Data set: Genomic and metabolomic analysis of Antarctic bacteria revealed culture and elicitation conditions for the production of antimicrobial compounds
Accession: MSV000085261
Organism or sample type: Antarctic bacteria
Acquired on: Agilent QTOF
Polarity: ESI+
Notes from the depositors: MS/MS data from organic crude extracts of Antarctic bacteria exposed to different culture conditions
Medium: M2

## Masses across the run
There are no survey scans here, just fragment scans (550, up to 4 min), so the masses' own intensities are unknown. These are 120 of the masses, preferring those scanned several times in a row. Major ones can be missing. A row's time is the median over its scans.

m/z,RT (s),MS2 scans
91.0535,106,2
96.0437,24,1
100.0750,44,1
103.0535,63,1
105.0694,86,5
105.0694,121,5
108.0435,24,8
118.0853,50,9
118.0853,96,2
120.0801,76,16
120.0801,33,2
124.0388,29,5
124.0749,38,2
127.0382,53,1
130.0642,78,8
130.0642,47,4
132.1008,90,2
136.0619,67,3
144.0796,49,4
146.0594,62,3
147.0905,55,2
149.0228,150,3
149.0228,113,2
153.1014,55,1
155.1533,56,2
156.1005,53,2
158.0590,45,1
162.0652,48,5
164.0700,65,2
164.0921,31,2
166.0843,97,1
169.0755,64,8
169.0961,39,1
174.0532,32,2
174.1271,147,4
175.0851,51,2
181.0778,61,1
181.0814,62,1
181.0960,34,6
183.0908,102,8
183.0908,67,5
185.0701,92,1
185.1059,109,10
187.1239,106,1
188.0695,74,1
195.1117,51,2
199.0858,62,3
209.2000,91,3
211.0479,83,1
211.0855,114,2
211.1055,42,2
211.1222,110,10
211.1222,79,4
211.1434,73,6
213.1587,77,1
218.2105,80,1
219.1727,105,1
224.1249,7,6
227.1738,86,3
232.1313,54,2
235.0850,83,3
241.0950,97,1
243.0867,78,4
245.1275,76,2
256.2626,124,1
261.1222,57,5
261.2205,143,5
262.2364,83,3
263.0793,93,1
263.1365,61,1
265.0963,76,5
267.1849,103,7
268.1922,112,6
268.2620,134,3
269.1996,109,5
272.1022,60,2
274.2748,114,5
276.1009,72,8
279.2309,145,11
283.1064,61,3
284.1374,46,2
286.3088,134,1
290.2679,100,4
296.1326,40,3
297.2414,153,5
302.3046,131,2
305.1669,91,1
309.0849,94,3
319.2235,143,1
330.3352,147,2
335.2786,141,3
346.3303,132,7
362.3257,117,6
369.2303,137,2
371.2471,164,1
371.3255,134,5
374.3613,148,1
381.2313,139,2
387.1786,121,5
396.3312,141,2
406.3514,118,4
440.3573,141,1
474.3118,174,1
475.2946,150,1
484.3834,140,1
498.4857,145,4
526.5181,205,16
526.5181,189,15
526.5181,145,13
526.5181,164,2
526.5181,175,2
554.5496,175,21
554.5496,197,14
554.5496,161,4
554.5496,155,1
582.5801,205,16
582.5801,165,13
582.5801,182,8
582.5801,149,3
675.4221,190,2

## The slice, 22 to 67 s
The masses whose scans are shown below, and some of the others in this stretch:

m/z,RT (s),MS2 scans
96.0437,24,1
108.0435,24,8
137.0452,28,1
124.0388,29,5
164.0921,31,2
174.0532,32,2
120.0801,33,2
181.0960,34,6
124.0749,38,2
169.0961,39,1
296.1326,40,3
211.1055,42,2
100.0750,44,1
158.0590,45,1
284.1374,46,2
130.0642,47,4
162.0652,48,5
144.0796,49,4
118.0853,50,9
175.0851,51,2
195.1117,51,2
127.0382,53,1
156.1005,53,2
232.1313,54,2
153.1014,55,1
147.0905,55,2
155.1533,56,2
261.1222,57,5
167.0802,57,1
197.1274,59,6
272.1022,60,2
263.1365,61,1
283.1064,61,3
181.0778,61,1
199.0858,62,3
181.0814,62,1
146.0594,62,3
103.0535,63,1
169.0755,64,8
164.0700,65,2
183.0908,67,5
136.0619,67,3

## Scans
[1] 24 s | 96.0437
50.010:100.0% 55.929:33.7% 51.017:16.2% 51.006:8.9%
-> Tentative composition C5H6NO+. A better scan would help confirm this. Some main peaks are unassigned, so the spectrum may be mixed.

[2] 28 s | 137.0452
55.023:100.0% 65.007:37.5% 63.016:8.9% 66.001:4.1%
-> Tentative composition C5H5N4O+. Some main peaks are unassigned, so the spectrum may be mixed.

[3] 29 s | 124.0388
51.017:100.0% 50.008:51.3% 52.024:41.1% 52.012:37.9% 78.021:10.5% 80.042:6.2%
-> The ion is C6H6NO2+. A better scan would help confirm this. Some main peaks are unassigned, so the spectrum may be mixed.

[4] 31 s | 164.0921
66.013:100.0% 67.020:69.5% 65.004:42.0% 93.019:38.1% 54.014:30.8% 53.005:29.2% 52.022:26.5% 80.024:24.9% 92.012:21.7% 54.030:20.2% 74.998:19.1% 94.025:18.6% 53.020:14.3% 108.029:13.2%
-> The ion is C7H10N5+. A better scan would help confirm this. Some main peaks are unassigned, so the spectrum may be mixed.

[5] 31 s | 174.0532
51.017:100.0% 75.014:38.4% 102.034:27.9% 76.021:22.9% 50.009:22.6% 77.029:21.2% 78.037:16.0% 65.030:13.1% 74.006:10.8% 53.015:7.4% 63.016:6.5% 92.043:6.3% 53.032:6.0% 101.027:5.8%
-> Tentative composition C8H9NNaO2+. Another ion of the same compound would help confirm this. Some main peaks are unassigned, so the spectrum may be mixed.

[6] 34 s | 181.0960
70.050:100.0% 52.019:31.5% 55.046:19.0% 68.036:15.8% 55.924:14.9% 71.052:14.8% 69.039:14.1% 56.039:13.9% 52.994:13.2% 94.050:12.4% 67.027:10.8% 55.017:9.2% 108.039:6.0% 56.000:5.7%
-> Tentative composition C9H13N2O2+. A better scan would help confirm this. Some main peaks are unassigned, so the spectrum may be mixed.

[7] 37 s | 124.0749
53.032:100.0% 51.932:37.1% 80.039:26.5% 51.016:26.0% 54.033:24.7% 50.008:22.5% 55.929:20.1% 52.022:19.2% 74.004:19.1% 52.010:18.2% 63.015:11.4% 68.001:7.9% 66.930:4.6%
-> The ion is C7H10NO+. A better scan would help confirm this. Some main peaks are unassigned, so the spectrum may be mixed.

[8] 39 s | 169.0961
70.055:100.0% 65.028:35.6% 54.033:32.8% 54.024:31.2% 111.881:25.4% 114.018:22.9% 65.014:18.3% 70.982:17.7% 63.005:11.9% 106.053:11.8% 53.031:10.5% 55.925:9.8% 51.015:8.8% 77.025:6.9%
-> Tentative composition C8H13N2O2+. A better scan would help confirm this. Some main peaks are unassigned, so the spectrum may be mixed.

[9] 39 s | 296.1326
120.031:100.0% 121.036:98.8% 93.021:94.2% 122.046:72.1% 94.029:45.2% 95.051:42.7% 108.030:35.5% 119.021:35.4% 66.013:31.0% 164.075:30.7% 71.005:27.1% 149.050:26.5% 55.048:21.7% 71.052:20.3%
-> Likely N6,N6-Dimethyladenosine, CN(C)c1ncnc2c1ncn2C1OC(CO)C(O)C1O (C12H17N5O4, [M+H]+). A better scan would help confirm this. Estimated probability 0.85.
Assigned peaks:
94.029 C5H4NO+
Possible structures for C12H17N5O4 [M+H]+ (probability):
0.85 N6,N6-Dimethyladenosine, CN(C)c1ncnc2c1ncn2C1OC(CO)C(O)C1O
0.15 none of these

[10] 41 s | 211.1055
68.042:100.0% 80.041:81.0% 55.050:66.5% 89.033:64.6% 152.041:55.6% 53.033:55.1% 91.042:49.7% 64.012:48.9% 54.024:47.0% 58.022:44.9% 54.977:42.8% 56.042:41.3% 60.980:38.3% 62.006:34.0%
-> Tentative composition C10H15N2O3+. A better scan would help confirm this. Some main peaks are unassigned, so the spectrum may be mixed.

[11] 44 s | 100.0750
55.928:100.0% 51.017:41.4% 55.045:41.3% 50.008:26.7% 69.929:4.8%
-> Tentative composition C5H10NO+. Some main peaks are unassigned, so the spectrum may be mixed.

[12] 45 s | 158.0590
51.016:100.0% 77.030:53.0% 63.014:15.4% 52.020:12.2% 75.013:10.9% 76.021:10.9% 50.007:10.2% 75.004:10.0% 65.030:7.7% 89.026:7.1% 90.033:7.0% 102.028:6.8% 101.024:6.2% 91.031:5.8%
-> Tentative composition C10H8NO+. A better scan would help confirm this. Some main peaks are unassigned, so the spectrum may be mixed.

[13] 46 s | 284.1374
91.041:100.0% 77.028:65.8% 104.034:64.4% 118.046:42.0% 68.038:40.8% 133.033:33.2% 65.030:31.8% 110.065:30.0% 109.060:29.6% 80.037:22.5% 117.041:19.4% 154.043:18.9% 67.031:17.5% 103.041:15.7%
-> The ion is C16H18N3O2+. A better scan would help confirm this. Some main peaks are unassigned, so the spectrum may be mixed.

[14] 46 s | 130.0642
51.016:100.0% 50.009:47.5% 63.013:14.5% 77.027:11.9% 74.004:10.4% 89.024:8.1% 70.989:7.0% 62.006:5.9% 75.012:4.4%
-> Tentative composition C9H8N+. Some main peaks are unassigned, so the spectrum may be mixed.

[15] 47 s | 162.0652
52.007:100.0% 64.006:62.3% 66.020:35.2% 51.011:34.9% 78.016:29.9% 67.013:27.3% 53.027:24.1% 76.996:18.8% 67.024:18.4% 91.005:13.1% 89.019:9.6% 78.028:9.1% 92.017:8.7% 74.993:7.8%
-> Likely formula C8H7N3O ([M+H]+, ion C8H8N3O+). A better scan would help confirm this. Estimated probability 0.79.
Possible structures for C8H7N3O [M+H]+ (probability):
0.13 1-([1,2,4]triazolo[1,5-a]pyridin-2-yl)ethanone, CC(=O)c1nc2ccccn2n1
0.87 none of these

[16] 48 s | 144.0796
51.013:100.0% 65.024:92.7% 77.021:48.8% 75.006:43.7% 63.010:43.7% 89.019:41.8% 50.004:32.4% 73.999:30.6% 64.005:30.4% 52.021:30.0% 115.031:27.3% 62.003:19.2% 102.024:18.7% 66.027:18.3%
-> The ion is C10H10N+. A better scan would help confirm this. Some main peaks are unassigned, so the spectrum may be mixed.

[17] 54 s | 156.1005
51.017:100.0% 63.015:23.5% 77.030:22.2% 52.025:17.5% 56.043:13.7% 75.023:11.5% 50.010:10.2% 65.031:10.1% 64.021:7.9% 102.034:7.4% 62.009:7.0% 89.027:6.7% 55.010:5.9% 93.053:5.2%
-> Tentative composition C8H14NO2+. A better scan would help confirm this. Some main peaks are unassigned, so the spectrum may be mixed.

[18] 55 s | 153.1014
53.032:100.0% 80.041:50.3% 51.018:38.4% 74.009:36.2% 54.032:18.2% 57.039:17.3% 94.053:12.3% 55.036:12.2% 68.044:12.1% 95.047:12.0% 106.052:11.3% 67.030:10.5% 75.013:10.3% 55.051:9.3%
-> Tentative composition C8H13N2O+. Another ion of the same compound would help confirm this. Some main peaks are unassigned, so the spectrum may be mixed.

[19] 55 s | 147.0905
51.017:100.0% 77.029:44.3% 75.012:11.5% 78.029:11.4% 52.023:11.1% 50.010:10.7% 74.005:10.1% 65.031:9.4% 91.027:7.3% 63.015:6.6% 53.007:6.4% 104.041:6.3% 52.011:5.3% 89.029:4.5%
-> Tentative composition C9H11N2+. Some main peaks are unassigned, so the spectrum may be mixed.

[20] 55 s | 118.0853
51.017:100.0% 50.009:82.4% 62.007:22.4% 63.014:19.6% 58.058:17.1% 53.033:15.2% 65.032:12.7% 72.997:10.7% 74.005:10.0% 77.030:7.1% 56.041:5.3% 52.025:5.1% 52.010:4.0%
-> The ion is C5H12NO2+. A better scan would help confirm this. Some main peaks are unassigned, so the spectrum may be mixed.

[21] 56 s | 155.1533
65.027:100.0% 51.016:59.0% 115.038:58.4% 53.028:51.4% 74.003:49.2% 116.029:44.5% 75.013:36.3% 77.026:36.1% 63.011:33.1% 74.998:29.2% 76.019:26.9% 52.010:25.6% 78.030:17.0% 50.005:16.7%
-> Tentative composition C9H19N2+. A better scan would help confirm this. Some main peaks are unassigned, so the spectrum may be mixed.

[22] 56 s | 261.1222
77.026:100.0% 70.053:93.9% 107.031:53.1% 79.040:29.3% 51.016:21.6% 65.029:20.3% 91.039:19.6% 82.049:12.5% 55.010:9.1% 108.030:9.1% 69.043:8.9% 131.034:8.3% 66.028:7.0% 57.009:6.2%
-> [M+H]+ of C14H16N2O3; probably cyclo(tyrosyl-prolyl), O=C1NC(Cc2ccc(O)cc2)C(=O)N2CCCC12 or a near isomer. A better scan would help confirm this. Estimated probability 0.86.
Assigned peaks:
91.039 C3H7O3+

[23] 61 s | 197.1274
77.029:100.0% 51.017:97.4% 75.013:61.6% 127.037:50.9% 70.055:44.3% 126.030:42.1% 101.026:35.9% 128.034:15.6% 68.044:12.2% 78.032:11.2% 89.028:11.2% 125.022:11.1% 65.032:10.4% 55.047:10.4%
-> Tentative composition C10H17N2O2+. A better scan would help confirm this. Some main peaks are unassigned, so the spectrum may be mixed.

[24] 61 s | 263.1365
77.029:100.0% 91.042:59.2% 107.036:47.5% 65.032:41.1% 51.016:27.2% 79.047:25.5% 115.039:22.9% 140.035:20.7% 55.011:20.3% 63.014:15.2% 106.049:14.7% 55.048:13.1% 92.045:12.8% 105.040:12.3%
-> The ion is C14H19N2O3+. A better scan would help confirm this. Some main peaks are unassigned, so the spectrum may be mixed.

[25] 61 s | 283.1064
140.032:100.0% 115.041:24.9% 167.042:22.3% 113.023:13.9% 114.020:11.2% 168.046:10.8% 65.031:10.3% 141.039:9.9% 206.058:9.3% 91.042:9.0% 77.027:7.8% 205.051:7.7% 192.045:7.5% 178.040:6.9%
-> The ion is C16H15N2O3+. A better scan would help confirm this. Some main peaks are unassigned, so the spectrum may be mixed.

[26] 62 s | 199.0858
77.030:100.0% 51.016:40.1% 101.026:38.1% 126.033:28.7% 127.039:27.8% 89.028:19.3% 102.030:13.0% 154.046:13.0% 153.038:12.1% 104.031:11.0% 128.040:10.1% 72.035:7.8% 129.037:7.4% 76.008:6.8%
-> The ion is C12H11N2O+. A better scan would help confirm this. Some main peaks are unassigned, so the spectrum may be mixed.

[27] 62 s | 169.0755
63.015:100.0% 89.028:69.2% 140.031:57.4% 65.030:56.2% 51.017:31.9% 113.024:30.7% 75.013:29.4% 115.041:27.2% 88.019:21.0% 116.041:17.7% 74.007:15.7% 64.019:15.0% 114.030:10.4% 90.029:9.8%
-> The ion is C11H9N2+. A better scan would help confirm this. Some main peaks are unassigned, so the spectrum may be mixed.

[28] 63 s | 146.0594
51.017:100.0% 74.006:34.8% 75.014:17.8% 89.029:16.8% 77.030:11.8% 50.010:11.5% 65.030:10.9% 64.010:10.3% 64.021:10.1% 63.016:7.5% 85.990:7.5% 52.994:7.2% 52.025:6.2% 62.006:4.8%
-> The ion is C9H8NO+. Some main peaks are unassigned, so the spectrum may be mixed.

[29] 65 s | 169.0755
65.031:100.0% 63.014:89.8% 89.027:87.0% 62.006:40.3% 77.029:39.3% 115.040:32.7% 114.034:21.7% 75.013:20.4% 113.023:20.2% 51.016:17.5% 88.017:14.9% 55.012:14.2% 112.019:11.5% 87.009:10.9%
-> The ion is C11H9N2+. A better scan would help confirm this. Some main peaks are unassigned, so the spectrum may be mixed.

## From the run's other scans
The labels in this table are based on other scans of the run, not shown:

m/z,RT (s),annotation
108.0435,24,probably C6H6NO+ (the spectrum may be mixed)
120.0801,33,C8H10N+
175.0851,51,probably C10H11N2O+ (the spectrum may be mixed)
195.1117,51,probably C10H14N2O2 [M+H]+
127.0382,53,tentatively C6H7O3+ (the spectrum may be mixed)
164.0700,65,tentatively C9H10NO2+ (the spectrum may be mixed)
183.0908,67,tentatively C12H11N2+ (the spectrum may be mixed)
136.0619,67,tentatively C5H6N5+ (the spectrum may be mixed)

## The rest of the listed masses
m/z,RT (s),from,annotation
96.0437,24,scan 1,tentatively C5H6NO+ (the spectrum may be mixed)
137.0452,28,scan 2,tentatively C5H5N4O+ (the spectrum may be mixed)
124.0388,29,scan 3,probably C6H6NO2+ (the spectrum may be mixed)
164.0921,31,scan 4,probably C7H10N5+ (the spectrum may be mixed)
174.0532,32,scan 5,tentatively C8H9NNaO2+ (the spectrum may be mixed)
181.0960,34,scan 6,tentatively C9H13N2O2+ (the spectrum may be mixed)
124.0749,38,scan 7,probably C7H10NO+ (the spectrum may be mixed)
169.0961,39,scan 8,tentatively C8H13N2O2+ (the spectrum may be mixed)
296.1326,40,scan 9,"likely N6,N6-Dimethyladenosine, C12H17N5O4 [M+H]+"
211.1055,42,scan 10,tentatively C10H15N2O3+ (the spectrum may be mixed)
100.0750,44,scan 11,tentatively C5H10NO+ (the spectrum may be mixed)
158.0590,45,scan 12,tentatively C10H8NO+ (the spectrum may be mixed)
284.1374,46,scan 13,probably C16H18N3O2+ (the spectrum may be mixed)
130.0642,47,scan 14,tentatively C9H8N+ (the spectrum may be mixed)
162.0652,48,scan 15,probably C8H7N3O [M+H]+
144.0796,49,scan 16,probably C10H10N+ (the spectrum may be mixed)
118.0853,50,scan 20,probably C5H12NO2+ (the spectrum may be mixed)
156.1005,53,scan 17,tentatively C8H14NO2+ (the spectrum may be mixed)
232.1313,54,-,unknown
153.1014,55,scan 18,tentatively C8H13N2O+ (the spectrum may be mixed)
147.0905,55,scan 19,tentatively C9H11N2+ (the spectrum may be mixed)
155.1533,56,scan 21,tentatively C9H19N2+ (the spectrum may be mixed)
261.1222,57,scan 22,"likely cyclo(tyrosyl-prolyl) or an isomer, C14H16N2O3 [M+H]+"
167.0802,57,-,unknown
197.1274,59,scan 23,tentatively C10H17N2O2+ (the spectrum may be mixed)
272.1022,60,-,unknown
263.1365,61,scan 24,probably C14H19N2O3+ (the spectrum may be mixed)
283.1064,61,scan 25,probably C16H15N2O3+ (the spectrum may be mixed)
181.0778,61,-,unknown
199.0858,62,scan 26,probably C12H11N2O+ (the spectrum may be mixed)
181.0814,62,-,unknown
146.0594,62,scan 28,probably C9H8NO+ (the spectrum may be mixed)
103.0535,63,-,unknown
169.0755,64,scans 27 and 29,probably C11H9N2+ (the spectrum may be mixed)